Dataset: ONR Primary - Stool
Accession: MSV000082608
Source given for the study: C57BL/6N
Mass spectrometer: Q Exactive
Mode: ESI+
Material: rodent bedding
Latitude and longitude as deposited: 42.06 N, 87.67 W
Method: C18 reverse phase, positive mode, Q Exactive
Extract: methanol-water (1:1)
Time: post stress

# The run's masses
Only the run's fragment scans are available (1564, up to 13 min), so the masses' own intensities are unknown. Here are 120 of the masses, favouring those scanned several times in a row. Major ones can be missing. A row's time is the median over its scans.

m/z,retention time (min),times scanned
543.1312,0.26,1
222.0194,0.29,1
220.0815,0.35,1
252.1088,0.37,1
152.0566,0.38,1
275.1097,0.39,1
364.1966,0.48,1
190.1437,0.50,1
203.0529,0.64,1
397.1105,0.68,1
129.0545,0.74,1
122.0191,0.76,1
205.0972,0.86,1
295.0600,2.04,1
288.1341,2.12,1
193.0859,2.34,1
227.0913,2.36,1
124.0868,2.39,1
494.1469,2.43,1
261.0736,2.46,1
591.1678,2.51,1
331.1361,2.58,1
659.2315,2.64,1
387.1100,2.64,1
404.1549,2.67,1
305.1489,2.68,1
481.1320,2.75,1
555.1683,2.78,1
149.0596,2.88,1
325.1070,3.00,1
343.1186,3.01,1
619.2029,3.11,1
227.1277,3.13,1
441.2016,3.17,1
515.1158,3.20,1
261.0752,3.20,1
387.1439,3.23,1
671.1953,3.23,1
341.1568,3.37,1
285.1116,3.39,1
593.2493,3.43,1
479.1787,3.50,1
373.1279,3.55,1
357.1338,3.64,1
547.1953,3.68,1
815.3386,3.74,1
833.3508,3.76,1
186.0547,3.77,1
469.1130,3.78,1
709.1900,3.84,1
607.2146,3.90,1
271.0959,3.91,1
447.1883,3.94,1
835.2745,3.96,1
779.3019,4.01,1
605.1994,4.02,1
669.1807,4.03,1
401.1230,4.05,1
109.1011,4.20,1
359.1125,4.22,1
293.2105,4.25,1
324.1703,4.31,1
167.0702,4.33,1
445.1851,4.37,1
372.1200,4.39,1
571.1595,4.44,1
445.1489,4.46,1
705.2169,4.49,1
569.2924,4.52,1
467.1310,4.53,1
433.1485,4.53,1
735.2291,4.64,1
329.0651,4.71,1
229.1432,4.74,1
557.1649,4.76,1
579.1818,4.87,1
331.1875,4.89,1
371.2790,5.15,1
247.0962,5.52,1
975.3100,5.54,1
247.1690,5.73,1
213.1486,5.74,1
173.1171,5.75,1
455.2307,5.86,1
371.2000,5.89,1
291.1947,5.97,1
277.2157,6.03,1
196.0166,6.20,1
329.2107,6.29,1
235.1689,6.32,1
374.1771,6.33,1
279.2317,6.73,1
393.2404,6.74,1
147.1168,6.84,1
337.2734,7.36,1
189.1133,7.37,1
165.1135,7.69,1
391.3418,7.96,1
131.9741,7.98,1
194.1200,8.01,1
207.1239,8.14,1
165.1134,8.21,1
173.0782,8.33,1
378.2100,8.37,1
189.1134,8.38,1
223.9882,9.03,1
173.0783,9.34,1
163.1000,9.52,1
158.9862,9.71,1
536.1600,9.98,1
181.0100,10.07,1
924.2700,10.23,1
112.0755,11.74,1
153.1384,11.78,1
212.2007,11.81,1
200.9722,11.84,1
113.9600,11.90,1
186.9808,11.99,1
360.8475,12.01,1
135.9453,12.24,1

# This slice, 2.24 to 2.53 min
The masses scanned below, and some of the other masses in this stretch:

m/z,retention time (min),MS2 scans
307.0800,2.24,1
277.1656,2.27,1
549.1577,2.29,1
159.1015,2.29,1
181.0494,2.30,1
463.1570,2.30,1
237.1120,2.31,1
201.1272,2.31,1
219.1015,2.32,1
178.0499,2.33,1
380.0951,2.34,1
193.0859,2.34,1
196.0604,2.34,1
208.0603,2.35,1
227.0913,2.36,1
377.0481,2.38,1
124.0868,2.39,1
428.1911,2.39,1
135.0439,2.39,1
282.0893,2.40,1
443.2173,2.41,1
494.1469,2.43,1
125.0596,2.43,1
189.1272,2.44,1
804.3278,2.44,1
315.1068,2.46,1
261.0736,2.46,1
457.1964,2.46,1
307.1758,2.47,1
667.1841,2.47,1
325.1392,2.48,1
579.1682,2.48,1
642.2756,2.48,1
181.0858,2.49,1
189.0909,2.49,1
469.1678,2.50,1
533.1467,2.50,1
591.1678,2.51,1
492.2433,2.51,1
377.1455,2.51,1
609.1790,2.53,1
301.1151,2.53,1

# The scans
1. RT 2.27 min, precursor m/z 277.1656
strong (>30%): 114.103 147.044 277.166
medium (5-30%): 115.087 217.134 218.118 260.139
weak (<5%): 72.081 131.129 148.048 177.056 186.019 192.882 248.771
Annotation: [M+H]+ of C14H20N4O2. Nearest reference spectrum Coumaroyl agmatine, NC(N)=NCCCCNC(=O)C=Cc1ccc(O)cc1; the fit is partial, so an isomer is as likely. Class: Cinnamic acids and derivatives.
Peak formulas, by exact mass:
- 72.081 C4H10N+
- 114.103 C5H12N3+
- 115.087 C5H11N2O+
- 131.129 C5H15N4+
- 147.044 C9H7O2+
- 217.134 C13H17N2O+ (loss of CH4N2O)
- 218.118 C13H16NO2+ (loss of CH5N3)
- 260.139 C14H18N3O2+ (loss of NH3)
- 277.166 C14H21N4O2+ (precursor)

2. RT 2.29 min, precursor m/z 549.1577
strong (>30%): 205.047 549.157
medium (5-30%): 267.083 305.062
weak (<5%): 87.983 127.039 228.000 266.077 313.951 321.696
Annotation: Ion C24H30NaO13+, likely [M+Na]+ of C24H30O13; structure open.
Peak formulas, by exact mass:
- 127.039 C6H7O3+
- 205.047 C9H10NaO4+
- 267.083 C11H16NaO6+
- 305.062 C13H14NaO7+
- 549.157 C24H30NaO13+ (precursor)
Ranked candidates for C24H30O13 [M+Na]+:
- COc1cc(C(O)C(O)CO)cc(OC)c1OC1OC(COC(=O)c2ccc(O)cc2)C(O)C(O)C1O (in silico): 0.18
- something else: 0.82

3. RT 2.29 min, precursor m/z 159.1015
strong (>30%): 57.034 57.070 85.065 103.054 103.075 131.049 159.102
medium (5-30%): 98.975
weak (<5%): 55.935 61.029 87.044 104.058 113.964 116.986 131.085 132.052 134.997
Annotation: The ion is C8H15O3+.
Peak formulas, by exact mass:
- 57.034 C3H5O+
- 57.070 C4H9+
- 85.065 C5H9O+ (loss of C3H6O2)
- 103.075 C5H11O2+ (loss of C3H4O)
- 159.102 C8H15O3+ (precursor)
Ranked candidates:
- 3-oxopropyl 3-methylbutanoate, CC(C)CC(=O)OCCC=O as [M+H]+: 0.07
- pentanoic acid 2,3-dihydroxy-propyl ester, CCCCC(=O)OCC(O)CO as [M+H-H2O]+: 0.04
- 1,3-dihydroxypropan-2-yl 3-methylbutanoate, CC(C)CC(=O)OC(CO)CO as [M+H-H2O]+: 0.03
- something else: 0.86

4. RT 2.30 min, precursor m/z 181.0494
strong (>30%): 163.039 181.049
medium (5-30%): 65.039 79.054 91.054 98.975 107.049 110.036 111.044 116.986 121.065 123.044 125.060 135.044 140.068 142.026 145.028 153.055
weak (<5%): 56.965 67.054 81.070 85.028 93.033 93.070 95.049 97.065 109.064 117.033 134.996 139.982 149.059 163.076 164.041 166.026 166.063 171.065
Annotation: The ion is C9H9O4+. May be an in-source fragment.
Peak formulas, by exact mass:
- 65.039 C5H5+
- 67.054 C5H7+
- 79.054 C6H7+
- 85.028 C4H5O2+ (loss of C5H4O2)
- 91.054 C7H7+ (loss of C2H2O4)
- 93.070 C7H9+ (loss of C2O4)
- 107.049 C7H7O+ (loss of C2H2O3)
- 111.044 C6H7O2+ (loss of C3H2O2)
- 117.033 C8H5O+ (loss of CH2O2 + H2O)
- 123.044 C7H7O2+ (loss of C2H2O2)
- 125.060 C7H9O2+ (loss of C2O2)
- 135.044 C8H7O2+ (loss of CH2O2)
- 145.028 C9H5O2+ (loss of 2 H2O)
- 153.055 C8H9O3+ (loss of CO)
- 163.039 C9H7O3+ (loss of H2O)
- 181.049 C9H9O4+ (precursor)

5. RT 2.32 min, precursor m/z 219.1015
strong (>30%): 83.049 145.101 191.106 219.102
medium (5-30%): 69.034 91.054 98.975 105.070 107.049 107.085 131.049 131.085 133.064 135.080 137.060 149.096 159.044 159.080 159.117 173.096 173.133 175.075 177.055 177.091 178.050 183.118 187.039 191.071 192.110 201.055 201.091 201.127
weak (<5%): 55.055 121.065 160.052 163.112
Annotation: The ion is C13H15O3+.
Peak formulas, by exact mass:
- 55.055 C4H7+
- 69.034 C4H5O+
- 83.049 C5H7O+
- 91.054 C7H7+
- 105.070 C8H9+
- 107.049 C7H7O+
- 107.085 C8H11+
- 121.065 C8H9O+ (loss of C5H6O2)
- 131.049 C9H7O+ (loss of C4H8O2)
- 131.085 C10H11+ (loss of C3H4O3)
- 133.064 C9H9O+ (loss of C4H6O2)
- 135.080 C9H11O+ (loss of C4H4O2)
- 137.060 C8H9O2+ (loss of C5H6O)
- 145.101 C11H13+ (loss of C2H2O3)
- 149.096 C10H13O+ (loss of C3H2O2)
- 159.044 C10H7O2+ (loss of C3H8O)
- 159.080 C11H11O+ (loss of C2H4O2)
- 163.112 C11H15O+ (loss of C2O2)
- 173.096 C12H13O+ (loss of CH2O2)
- 175.075 C11H11O2+ (loss of C2H4O)
- 177.055 C10H9O3+ (loss of C3H6)
- 177.091 C11H13O2+ (loss of C2H2O)
- 191.071 C11H11O3+ (loss of C2H4)
- 191.106 C12H15O2+ (loss of CO)
- 201.091 C13H13O2+ (loss of H2O)
- 219.102 C13H15O3+ (precursor)

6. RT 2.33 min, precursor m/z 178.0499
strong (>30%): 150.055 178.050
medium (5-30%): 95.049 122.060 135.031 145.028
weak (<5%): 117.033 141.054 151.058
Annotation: The ion is C9H8NO3+.
Peak formulas, by exact mass:
- 95.049 C6H7O+ (loss of C3HNO2)
- 122.060 C7H8NO+ (loss of C2O2)
- 150.055 C8H8NO2+ (loss of CO)
- 178.050 C9H8NO3+ (precursor)

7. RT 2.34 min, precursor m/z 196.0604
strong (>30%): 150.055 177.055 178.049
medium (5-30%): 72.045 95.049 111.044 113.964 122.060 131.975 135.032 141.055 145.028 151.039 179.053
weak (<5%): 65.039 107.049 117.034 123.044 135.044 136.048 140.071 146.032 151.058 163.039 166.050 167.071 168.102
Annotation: [M+H]+ of C9H9NO4; best candidate, uncertain: 2-Hydroxy-7-methoxy-2H-1,4-benzoxazin-3(4H)-one, COc1ccc2c(c1)OC(O)C(=O)N2.
Peak formulas, by exact mass:
- 65.039 C5H5+
- 72.045 C3H6NO+
- 95.049 C6H7O+
- 111.044 C6H7O2+ (loss of C3H3NO2)
- 122.060 C7H8NO+ (loss of C2H2O3)
- 141.055 C7H9O3+ (loss of C2HNO)
- 150.055 C8H8NO2+ (loss of CH2O2)
- 151.039 C8H7O3+ (loss of CH3NO)
- 178.049 C9H8NO3+ (loss of H2O)
Ranked candidates for C9H9NO4 [M+H]+:
- 2-Hydroxy-7-methoxy-2H-1,4-benzoxazin-3(4H)-one, COc1ccc2c(c1)OC(O)C(=O)N2: 0.53
- something else: 0.47

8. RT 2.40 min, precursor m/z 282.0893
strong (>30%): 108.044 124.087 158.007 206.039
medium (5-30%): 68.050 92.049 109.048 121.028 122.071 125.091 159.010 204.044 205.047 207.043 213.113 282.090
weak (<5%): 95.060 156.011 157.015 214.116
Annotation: Low-mass fragments fit 124.087 C6H10N3+, 122.071 C6H8N3+, 108.044 C6H6NO+, 92.049 C6H6N+, 68.050 C4H6N+. No formula scored well. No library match.

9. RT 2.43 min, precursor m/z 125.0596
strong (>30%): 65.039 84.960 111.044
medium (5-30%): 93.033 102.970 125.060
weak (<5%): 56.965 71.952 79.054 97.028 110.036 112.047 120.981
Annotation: [M+H]+ of C7H8O2, probably Guaiacol, COc1ccccc1O.
Peak formulas, by exact mass:
- 65.039 C5H5+ (loss of C2H4O2)
- 93.033 C6H5O+ (loss of CH4O)
- 111.044 C6H7O2+ (loss of CH2)
- 125.060 C7H9O2+ (precursor)
Ranked candidates for C7H8O2 [M+H]+:
- Guaiacol, COc1ccccc1O: 0.84
- methyl cyclopenta-1,4-diene-1-carboxylate, COC(=O)C1=CCC=C1: 0.06
- something else: 0.10

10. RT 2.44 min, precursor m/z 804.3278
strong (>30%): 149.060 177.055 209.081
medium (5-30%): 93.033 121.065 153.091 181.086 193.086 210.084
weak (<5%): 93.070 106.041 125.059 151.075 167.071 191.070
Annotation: Low-mass fragments fit 153.091 C9H13O2+, 121.065 C8H9O+, 93.033 C6H5O+. No formula scored well. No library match.

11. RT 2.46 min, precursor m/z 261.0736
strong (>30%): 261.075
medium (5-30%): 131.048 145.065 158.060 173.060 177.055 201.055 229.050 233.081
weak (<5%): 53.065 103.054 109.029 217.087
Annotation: Ion formula probably C12H14NaO5+. Another ion of the same compound would help confirm this.
Peak formulas, by exact mass:
- 103.054 C8H7+
- 109.029 C6H5O2+
- 131.048 C9H7O+
- 145.065 C10H9O+
- 173.060 C11H9O2+
- 177.055 C10H9O3+ (loss of C2H5NaO2)
- 201.055 C12H9O3+
- 261.075 C12H14NaO5+ (precursor)

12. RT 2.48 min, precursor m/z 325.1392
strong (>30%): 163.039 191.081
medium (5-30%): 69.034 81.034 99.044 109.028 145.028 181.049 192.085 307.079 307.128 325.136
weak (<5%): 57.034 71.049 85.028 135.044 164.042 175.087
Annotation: [M+H]+ of C15H20N2O6, probably Quinoxalinedione + 2Methyl +, Cc1cc2[nH]c(=O)c(=O)n(CC(O)C(O)C(O)CO)c2cc1C. Class: Diazanaphthalenes.
Peak formulas, by exact mass:
- 69.034 C4H5O+
- 71.049 C4H7O+
- 81.034 C5H5O+
- 99.044 C5H7O2+
- 109.028 C6H5O2+
- 135.044 C8H7O2+
- 145.028 C9H5O2+
- 163.039 C9H7O3+
- 175.087 C10H11N2O+
- 181.049 C9H9O4+
- 191.081 C10H11N2O2+
- 307.128 C15H19N2O5+ (loss of H2O)
- 325.136 C15H21N2O6+ (precursor)
Ranked candidates for C15H20N2O6 [M+H]+:
- Quinoxalinedione + 2Methyl +, Cc1cc2[nH]c(=O)c(=O)n(CC(O)C(O)C(O)CO)c2cc1C: 0.76
- something else: 0.24

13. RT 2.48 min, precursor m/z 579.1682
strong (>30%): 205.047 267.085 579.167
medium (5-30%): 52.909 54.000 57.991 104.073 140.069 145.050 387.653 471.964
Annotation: Ion C25H32NaO14+, likely [M+Na]+ of C25H32O14; structure open. This scan alone may not settle the call.
Peak formulas, by exact mass:
- 145.050 C6H9O4+
- 205.047 C9H10NaO4+
- 267.085 C11H16NaO6+
- 579.167 C25H32NaO14+ (precursor)
Ranked candidates for C25H32O14 [M+Na]+:
- COc1cc(C(=O)OCC2OC(Oc3c(OC)cc(C(O)C(O)CO)cc3OC)C(O)C(O)C2O)ccc1O (in silico): 0.11
- something else: 0.89

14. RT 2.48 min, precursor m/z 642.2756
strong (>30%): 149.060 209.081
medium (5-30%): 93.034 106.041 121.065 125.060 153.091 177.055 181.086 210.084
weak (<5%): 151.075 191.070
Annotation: Ion C30H44NO14+, likely [M+NH4]+ of C30H40O14; structure open.
Peak formulas, by exact mass:
- 93.034 C6H5O+
- 121.065 C8H9O+
- 125.060 C7H9O2+
- 149.060 C9H9O2+
- 153.091 C9H13O2+
- 177.055 C10H9O3+
- 181.086 C10H13O3+
- 209.081 C11H13O4+

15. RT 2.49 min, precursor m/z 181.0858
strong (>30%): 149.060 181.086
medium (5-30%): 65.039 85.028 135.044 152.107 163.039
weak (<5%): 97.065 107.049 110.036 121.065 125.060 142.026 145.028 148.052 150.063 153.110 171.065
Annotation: The ion is C10H13O3+. This scan alone may not settle the call.
Peak formulas, by exact mass:
- 65.039 C5H5+
- 85.028 C4H5O2+ (loss of C6H8O)
- 121.065 C8H9O+ (loss of C2H4O2)
- 135.044 C8H7O2+ (loss of C2H6O)
- 149.060 C9H9O2+ (loss of CH4O)
- 181.086 C10H13O3+ (precursor)

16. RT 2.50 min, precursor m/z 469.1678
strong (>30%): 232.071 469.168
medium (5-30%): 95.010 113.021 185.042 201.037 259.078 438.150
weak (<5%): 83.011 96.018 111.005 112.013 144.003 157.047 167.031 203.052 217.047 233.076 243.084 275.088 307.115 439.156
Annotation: [M+Na]+ of C20H30O11; a weak lead is COc1cc(C=CCO)cc(OC)c1OC(CO)COC1OC(CO)C(O)C(O)C1O or something close to it. Class: Organooxygen compounds.
Peak formulas, by exact mass:
- 83.011 C2H4NaO2+
- 95.010 C3H4NaO2+
- 113.021 C3H6NaO3+
- 157.047 C5H10NaO4+
- 185.042 C6H10NaO5+
- 201.037 C6H10NaO6+
- 203.052 C6H12NaO6+
- 217.047 C10H10NaO4+
- 232.071 C11H13NaO4+•
- 259.078 C9H16NaO7+
- 275.088 C13H16NaO5+
- 438.150 C19H27NaO10+•
- 439.156 C19H28NaO10+ (loss of CH2O)
- 469.168 C20H30NaO11+ (precursor)

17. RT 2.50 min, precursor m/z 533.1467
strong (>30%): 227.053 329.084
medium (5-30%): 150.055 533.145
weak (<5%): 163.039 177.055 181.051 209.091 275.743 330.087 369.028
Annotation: Ion C20H30NaO15+, likely [M+Na]+ of C20H30O15; structure open. Class: Carboxylic acids and derivatives.
Peak formulas, by exact mass:
- 163.039 C9H7O3+
- 177.055 C10H9O3+
- 227.053 C8H12NaO6+
- 329.084 C12H18NaO9+
- 533.145 C20H30NaO15+ (precursor)
Ranked candidates for C20H30O15 [M+Na]+:
- CC(=O)OCC1OC(OC2(COC(C)=O)OC(CO)C(O)C2O)C(OC(C)=O)C(O)C1OC(C)=O: 0.06
- CC(=O)OCC1OC(OC2(COC(C)=O)OC(CO)C(O)C2O)C(OC(C)=O)C(OC(C)=O)C1O: 0.05
- something else: 0.89

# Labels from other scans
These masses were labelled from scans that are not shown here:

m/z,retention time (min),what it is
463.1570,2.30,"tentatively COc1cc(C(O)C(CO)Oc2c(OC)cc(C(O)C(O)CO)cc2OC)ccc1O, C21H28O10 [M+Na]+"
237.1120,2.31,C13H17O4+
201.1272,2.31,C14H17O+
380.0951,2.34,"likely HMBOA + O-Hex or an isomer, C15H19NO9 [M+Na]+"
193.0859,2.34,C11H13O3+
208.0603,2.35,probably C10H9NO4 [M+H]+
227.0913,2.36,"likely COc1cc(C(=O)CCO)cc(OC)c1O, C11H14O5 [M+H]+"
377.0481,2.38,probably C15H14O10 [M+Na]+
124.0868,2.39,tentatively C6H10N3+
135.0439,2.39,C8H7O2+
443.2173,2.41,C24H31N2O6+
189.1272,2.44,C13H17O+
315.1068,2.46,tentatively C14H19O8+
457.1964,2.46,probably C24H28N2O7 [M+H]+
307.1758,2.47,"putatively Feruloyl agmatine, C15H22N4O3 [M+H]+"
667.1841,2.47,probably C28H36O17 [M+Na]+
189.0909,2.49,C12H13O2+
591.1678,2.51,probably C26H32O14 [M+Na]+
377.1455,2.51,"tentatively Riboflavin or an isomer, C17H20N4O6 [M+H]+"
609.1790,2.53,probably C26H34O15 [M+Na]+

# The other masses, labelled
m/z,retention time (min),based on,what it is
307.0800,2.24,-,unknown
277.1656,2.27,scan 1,"tentatively Coumaroyl agmatine or an isomer, C14H20N4O2 [M+H]+"
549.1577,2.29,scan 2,probably C24H30O13 [M+Na]+
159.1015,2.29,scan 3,C8H15O3+
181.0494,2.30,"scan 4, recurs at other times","C9H9O4+ (perhaps background, or a peak's tail)"
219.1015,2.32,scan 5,C13H15O3+
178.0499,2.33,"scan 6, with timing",probably [M+H-H2O]+ of the molecule that gives 196.0604 (C9H9NO4)
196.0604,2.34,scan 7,"tentatively 2-Hydroxy-7-methoxy-2H-1,4-benzoxazin-3(4H)-one, C9H9NO4 [M+H]+"
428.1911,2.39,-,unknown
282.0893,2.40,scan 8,unknown
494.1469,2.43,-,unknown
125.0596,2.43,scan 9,"likely Guaiacol, C7H8O2 [M+H]+"
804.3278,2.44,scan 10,unknown
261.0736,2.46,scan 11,tentatively C12H14NaO5+
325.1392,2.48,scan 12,"likely Quinoxalinedione + 2Methyl +, C15H20N2O6 [M+H]+"
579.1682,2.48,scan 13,probably C25H32O14 [M+Na]+
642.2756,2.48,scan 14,probably C30H40O14 [M+NH4]+
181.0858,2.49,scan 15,probably C10H13O3+
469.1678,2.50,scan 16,"tentatively COc1cc(C=CCO)cc(OC)c1OC(CO)COC1OC(CO)C(O)C(O)C1O or an isomer, C20H30O11 [M+Na]+"
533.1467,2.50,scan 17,probably C20H30O15 [M+Na]+
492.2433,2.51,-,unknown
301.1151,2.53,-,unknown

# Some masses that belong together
- At 2.34 min, 2 masses probably come from one molecule, tentatively 2-Hydroxy-7-methoxy-2H-1,4-benzoxazin-3(4H)-one (C9H9NO4): 196.0604 [M+H]+ and 178.0499 [M+H-H2O]+.